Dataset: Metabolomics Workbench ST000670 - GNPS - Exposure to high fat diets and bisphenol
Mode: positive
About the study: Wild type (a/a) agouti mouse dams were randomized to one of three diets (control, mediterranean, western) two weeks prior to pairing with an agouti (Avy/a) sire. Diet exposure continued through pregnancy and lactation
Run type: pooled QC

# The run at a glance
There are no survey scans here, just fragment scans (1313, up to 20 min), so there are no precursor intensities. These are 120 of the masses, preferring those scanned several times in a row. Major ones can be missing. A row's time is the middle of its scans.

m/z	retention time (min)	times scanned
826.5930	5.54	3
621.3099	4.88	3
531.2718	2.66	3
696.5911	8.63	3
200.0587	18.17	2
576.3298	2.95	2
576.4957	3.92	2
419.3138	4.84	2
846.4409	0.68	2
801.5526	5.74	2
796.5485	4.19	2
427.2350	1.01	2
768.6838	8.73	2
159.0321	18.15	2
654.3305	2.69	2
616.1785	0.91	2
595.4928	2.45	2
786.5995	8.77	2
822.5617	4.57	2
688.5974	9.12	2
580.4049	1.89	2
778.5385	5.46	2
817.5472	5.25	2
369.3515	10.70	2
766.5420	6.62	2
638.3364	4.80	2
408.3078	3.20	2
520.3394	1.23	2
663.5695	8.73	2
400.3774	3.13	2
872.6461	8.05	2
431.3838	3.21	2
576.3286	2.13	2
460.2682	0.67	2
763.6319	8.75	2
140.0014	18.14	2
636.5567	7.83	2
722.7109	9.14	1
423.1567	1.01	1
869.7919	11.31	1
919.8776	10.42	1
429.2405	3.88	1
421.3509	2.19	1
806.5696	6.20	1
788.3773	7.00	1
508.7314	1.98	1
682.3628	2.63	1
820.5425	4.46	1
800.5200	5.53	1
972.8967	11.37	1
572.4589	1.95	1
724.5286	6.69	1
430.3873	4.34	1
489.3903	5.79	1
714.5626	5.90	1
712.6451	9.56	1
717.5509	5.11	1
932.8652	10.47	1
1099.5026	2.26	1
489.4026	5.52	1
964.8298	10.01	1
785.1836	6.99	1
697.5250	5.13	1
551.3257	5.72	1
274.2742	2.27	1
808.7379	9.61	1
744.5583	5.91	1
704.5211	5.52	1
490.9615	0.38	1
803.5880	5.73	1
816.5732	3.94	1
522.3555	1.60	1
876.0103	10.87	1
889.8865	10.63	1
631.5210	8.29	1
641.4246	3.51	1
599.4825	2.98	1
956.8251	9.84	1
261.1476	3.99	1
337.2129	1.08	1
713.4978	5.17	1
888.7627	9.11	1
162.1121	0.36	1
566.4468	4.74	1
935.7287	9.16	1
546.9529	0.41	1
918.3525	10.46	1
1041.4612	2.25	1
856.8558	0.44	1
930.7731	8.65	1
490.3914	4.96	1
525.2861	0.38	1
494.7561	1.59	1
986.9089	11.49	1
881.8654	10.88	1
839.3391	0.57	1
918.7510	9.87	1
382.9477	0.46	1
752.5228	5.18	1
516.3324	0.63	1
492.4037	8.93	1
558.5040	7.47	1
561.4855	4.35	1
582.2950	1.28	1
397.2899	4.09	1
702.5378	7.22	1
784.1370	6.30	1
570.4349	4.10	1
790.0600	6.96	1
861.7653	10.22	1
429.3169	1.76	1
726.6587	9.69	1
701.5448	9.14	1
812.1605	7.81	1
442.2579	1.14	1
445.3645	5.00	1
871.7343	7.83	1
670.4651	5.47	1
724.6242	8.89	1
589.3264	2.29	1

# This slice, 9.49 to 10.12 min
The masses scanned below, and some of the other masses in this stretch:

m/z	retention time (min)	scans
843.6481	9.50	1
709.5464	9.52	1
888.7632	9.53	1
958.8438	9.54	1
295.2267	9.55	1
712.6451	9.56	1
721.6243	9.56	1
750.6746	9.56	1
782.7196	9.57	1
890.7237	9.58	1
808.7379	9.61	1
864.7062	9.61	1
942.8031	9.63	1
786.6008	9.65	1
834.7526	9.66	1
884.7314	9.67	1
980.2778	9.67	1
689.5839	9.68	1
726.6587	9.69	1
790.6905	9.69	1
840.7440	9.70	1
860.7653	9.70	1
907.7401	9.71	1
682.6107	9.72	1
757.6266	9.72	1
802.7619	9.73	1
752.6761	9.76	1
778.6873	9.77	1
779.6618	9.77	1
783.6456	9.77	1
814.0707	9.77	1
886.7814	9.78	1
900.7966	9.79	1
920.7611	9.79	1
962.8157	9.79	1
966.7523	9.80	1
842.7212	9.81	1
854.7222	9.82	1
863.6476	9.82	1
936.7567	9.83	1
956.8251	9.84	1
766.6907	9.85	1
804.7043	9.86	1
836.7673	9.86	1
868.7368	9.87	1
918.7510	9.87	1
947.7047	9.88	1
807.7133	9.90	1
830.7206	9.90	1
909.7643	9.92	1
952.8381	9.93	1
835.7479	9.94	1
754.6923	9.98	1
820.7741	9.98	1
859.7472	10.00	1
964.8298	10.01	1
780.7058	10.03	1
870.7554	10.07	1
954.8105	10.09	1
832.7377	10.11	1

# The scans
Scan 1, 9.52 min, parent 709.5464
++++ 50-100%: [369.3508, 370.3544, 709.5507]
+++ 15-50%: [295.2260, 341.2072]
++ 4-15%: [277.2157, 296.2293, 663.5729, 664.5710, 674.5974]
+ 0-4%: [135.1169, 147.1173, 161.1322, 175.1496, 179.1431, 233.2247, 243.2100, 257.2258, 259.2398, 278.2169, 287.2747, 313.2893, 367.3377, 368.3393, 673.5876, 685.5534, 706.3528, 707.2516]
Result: Tentative formulas, best first: C37H78N2O8P+ 0.12. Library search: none.

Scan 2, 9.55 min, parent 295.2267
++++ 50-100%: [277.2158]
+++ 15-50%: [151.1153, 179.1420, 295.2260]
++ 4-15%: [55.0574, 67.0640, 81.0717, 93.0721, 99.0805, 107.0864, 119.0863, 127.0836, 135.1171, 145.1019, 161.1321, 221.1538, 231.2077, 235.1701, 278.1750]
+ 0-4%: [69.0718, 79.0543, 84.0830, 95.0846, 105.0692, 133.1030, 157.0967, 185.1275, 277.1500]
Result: Ion formula C18H31O3+; adduct and structure open. Estimated probability 1.00.

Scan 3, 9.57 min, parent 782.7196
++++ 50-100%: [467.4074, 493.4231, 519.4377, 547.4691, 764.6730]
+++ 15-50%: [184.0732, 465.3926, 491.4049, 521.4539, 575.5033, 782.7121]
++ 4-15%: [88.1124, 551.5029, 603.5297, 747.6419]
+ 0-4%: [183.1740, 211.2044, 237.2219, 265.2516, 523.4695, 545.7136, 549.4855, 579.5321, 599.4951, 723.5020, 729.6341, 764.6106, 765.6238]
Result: Level 4: C48H96NO6+.

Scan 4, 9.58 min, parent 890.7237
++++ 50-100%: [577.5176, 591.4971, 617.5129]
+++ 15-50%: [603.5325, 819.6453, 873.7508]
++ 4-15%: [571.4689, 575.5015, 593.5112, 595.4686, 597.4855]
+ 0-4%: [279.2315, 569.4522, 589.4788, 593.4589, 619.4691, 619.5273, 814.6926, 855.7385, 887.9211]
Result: Peaks explained: 617.5129 C39H69O5+, 591.4971 C37H67O5+, 577.5176 C37H69O4+. Best ion formula, uncertain: C57H96NO6+.

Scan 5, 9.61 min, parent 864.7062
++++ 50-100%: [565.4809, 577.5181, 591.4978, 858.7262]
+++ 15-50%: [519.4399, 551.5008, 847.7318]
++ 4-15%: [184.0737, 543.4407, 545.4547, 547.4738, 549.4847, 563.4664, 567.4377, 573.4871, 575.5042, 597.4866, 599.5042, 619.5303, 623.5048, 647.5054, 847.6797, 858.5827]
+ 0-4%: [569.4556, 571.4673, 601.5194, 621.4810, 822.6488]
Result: Peaks explained: 591.4978 C37H67O5+, 565.4809 C35H65O5+. Best ion formula, uncertain: C55H94NO6+.

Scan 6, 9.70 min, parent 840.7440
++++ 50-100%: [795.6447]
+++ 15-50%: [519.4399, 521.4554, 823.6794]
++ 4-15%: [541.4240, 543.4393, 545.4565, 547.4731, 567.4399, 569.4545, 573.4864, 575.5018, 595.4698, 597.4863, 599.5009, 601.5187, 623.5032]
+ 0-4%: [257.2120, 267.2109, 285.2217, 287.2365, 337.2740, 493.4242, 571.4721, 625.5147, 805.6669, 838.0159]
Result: Peaks explained: 521.4554 C33H61O4+, 519.4399 C33H59O4+. Best ion formula, uncertain: C54H98NO5+.

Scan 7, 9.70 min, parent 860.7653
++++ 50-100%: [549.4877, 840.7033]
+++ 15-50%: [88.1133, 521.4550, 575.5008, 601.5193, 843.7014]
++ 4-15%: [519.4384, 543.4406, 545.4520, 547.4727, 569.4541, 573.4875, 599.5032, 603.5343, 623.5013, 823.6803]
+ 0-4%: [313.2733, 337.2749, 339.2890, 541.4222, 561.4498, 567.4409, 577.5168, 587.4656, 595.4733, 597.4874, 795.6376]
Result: The ion is best explained as C54H102NO6+.

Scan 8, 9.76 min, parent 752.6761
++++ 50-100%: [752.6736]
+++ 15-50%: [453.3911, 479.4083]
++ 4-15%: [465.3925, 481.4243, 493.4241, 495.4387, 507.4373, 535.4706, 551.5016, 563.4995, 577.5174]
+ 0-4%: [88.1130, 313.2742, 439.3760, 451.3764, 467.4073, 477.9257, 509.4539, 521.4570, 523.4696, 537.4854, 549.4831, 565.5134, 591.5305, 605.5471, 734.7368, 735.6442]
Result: Assigned ions: 577.5174 C37H69O4+, 495.4387 C31H59O4+, 493.4241 C31H57O4+, 479.4083 C30H55O4+, 465.3925 C29H53O4+, 453.3911 C28H53O4+. Ion formula C46H90NO6+; adduct and structure open. Estimated probability 1.00. Class: Glycerolipids.

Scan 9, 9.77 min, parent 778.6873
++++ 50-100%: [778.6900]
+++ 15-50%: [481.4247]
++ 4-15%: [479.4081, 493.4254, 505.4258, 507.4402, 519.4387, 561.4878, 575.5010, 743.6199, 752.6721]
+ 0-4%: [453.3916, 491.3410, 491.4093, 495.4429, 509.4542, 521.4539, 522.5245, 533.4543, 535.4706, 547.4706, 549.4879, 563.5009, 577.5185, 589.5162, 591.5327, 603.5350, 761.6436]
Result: Ion formula C48H92NO6+; adduct and structure open. Estimated probability 1.00.

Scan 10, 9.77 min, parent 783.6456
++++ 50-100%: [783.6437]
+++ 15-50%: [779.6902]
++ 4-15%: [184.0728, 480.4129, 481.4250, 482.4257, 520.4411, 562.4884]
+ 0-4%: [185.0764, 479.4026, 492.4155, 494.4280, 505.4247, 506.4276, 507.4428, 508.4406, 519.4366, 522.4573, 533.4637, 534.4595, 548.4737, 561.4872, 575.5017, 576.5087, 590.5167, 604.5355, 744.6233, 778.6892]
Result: Best ion formula, uncertain: C48H88NaO6+.

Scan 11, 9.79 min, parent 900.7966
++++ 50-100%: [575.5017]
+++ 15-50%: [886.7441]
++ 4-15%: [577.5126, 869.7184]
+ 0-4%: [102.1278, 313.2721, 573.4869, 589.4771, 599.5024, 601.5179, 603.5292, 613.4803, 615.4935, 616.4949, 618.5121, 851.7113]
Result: Best ion formula, uncertain: C57H106NO6+.

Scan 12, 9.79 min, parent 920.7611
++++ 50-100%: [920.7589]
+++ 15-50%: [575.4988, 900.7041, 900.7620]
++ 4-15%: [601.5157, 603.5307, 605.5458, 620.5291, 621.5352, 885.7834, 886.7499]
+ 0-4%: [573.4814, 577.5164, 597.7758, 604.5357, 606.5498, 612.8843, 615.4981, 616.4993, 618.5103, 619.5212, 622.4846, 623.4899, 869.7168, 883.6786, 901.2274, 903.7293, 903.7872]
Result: Best ion formula, uncertain: C59H100NO6+. The selected precursor is its M+2 isotope peak.

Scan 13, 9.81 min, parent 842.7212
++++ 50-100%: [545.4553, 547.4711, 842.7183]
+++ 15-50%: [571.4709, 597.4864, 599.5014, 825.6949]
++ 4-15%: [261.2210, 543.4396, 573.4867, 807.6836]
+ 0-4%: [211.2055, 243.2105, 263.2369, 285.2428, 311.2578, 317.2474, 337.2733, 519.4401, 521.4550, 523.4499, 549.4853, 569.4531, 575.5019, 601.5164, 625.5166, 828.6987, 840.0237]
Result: Lipid: TG 50:5 (C53H92O6, [M+NH4]+).

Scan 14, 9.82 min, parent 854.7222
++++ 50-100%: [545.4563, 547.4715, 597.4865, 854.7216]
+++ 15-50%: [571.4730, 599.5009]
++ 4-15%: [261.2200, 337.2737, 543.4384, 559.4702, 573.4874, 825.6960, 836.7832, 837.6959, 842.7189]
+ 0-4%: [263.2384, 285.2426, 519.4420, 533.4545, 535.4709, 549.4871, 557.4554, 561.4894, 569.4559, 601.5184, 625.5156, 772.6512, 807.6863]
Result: Ion formula C54H96NO6+; adduct and structure open. Estimated probability 0.99. Class: Glycerolipids.

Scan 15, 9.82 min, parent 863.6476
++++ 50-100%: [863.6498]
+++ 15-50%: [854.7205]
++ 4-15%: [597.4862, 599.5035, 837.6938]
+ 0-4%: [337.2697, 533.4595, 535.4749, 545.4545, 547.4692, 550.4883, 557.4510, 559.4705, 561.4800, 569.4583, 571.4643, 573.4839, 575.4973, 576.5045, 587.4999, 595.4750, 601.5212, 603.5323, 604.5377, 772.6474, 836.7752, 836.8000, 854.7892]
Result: Comes out with scan 13, and the two masses fit one molecule, C53H92O6, as [M+NH4]+ there and [M+K]+ here. So this ion is probably C53H92KO6+.

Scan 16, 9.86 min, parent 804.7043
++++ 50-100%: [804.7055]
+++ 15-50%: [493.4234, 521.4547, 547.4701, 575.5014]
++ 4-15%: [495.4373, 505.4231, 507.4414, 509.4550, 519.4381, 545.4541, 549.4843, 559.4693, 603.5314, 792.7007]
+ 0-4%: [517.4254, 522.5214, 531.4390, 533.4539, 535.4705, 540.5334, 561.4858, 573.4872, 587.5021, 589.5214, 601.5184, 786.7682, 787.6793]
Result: Fragment formulas: 547.4701 C35H63O4+, 521.4547 C33H61O4+, 493.4234 C31H57O4+. Lipid: TG 47:3 (C50H90O6, [M+NH4]+). Only the total of carbons and double bonds is known.

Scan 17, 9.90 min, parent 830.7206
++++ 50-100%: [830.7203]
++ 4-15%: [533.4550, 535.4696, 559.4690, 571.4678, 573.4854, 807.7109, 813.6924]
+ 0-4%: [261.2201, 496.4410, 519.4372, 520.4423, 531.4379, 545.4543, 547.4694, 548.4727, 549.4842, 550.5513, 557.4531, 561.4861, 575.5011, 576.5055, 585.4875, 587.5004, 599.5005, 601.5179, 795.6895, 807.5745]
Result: triacylglycerol; TG 49:4; C52H92O6; [M+NH4]+.

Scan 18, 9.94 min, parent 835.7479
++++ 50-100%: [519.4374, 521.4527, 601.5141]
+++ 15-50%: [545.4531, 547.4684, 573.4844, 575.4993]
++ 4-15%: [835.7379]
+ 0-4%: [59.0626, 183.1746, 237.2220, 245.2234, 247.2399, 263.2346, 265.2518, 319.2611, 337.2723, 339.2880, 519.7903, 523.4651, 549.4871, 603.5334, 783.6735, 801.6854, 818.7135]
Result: Best ion formula, uncertain: C51H99N2O6+. Estimated probability 0.82.

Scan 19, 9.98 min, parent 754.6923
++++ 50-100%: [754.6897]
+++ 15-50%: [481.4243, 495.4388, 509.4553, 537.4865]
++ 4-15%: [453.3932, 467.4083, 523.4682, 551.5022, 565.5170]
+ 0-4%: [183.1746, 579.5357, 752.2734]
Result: [M+NH4]+ of TG 43:0, C46H88O6 (rule-based lipid annotation).

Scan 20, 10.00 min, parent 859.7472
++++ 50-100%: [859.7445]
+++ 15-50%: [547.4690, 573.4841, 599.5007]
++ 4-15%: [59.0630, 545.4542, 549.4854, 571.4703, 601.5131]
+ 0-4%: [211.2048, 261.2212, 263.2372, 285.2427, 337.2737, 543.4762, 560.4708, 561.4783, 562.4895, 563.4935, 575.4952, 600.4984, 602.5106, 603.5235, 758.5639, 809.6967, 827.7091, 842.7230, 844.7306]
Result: Ion formula C53H99N2O6+; adduct and structure open. This ion alone may not settle the call. Estimated probability 0.91.

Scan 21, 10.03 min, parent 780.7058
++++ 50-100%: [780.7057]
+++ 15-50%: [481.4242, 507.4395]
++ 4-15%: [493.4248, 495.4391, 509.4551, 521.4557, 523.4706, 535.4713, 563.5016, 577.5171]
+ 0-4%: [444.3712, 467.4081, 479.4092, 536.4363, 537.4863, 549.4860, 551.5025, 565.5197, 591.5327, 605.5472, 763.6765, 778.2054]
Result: Lipid: TG 45:1 (C48H90O6, [M+NH4]+).

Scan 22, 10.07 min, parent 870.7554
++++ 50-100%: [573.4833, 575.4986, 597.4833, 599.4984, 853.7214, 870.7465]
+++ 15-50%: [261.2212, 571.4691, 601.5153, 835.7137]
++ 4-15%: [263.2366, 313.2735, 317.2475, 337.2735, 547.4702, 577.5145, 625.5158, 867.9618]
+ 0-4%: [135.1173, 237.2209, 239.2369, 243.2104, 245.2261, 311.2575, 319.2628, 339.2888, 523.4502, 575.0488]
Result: Assigned ions: 835.7137 C55H95O5+, 571.4691 C37H63O4+, 261.2212 C18H29O+. The ion is best explained as C55H100NO6+.

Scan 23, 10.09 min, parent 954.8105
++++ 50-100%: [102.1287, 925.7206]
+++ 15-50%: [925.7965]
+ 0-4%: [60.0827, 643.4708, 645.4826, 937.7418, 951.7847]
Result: Best ion formula, uncertain: C60H108NO7+.

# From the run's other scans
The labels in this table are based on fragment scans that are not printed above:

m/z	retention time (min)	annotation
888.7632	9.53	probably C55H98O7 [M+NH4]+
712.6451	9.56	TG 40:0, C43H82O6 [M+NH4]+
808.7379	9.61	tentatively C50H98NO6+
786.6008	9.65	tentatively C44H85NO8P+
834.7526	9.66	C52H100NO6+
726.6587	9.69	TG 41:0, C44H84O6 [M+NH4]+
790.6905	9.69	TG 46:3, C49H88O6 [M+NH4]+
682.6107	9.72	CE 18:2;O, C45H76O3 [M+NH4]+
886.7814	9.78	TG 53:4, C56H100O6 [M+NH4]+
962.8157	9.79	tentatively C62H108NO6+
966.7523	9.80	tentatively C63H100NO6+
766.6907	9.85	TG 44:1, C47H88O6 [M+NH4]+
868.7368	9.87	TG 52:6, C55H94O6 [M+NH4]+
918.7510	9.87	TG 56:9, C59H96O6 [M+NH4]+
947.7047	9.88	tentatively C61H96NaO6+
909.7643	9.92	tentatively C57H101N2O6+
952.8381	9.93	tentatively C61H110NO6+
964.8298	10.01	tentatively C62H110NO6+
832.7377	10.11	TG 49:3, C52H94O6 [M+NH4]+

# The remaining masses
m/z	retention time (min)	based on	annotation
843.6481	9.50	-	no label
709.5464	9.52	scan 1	no label
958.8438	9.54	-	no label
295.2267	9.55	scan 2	C18H31O3+
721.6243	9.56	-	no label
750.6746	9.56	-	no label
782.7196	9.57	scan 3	C48H96NO6+
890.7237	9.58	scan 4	tentatively C57H96NO6+
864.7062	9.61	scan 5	tentatively C55H94NO6+
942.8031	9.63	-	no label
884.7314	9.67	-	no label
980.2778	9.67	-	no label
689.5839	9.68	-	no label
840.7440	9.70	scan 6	tentatively C54H98NO5+
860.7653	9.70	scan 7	C54H102NO6+
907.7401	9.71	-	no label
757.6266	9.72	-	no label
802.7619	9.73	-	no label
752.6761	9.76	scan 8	C46H90NO6+
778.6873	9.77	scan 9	C48H92NO6+
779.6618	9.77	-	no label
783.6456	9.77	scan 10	tentatively C48H88NaO6+
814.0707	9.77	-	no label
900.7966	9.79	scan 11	tentatively C57H106NO6+
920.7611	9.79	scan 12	perhaps an isotope peak of C59H100NO6+
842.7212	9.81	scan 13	TG 50:5, C53H92O6 [M+NH4]+
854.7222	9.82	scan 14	C54H96NO6+
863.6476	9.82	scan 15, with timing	probably [M+K]+ of the molecule that gives 842.7212 (TG 50:5)
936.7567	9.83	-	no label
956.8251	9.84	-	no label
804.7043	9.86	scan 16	TG 47:3, C50H90O6 [M+NH4]+
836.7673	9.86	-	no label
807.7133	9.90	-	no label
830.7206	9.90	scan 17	TG 49:4, C52H92O6 [M+NH4]+
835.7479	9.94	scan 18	tentatively C51H99N2O6+
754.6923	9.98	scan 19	TG 43:0, C46H88O6 [M+NH4]+
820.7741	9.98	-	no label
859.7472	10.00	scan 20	probably C53H99N2O6+
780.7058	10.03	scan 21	TG 45:1, C48H90O6 [M+NH4]+
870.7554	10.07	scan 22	C55H100NO6+
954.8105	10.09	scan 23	tentatively C60H108NO7+

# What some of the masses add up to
- At 9.81 min, 2 masses probably come from one molecule, TG 50:5 (C53H92O6): 842.7212 [M+NH4]+ and 863.6476 [M+K]+.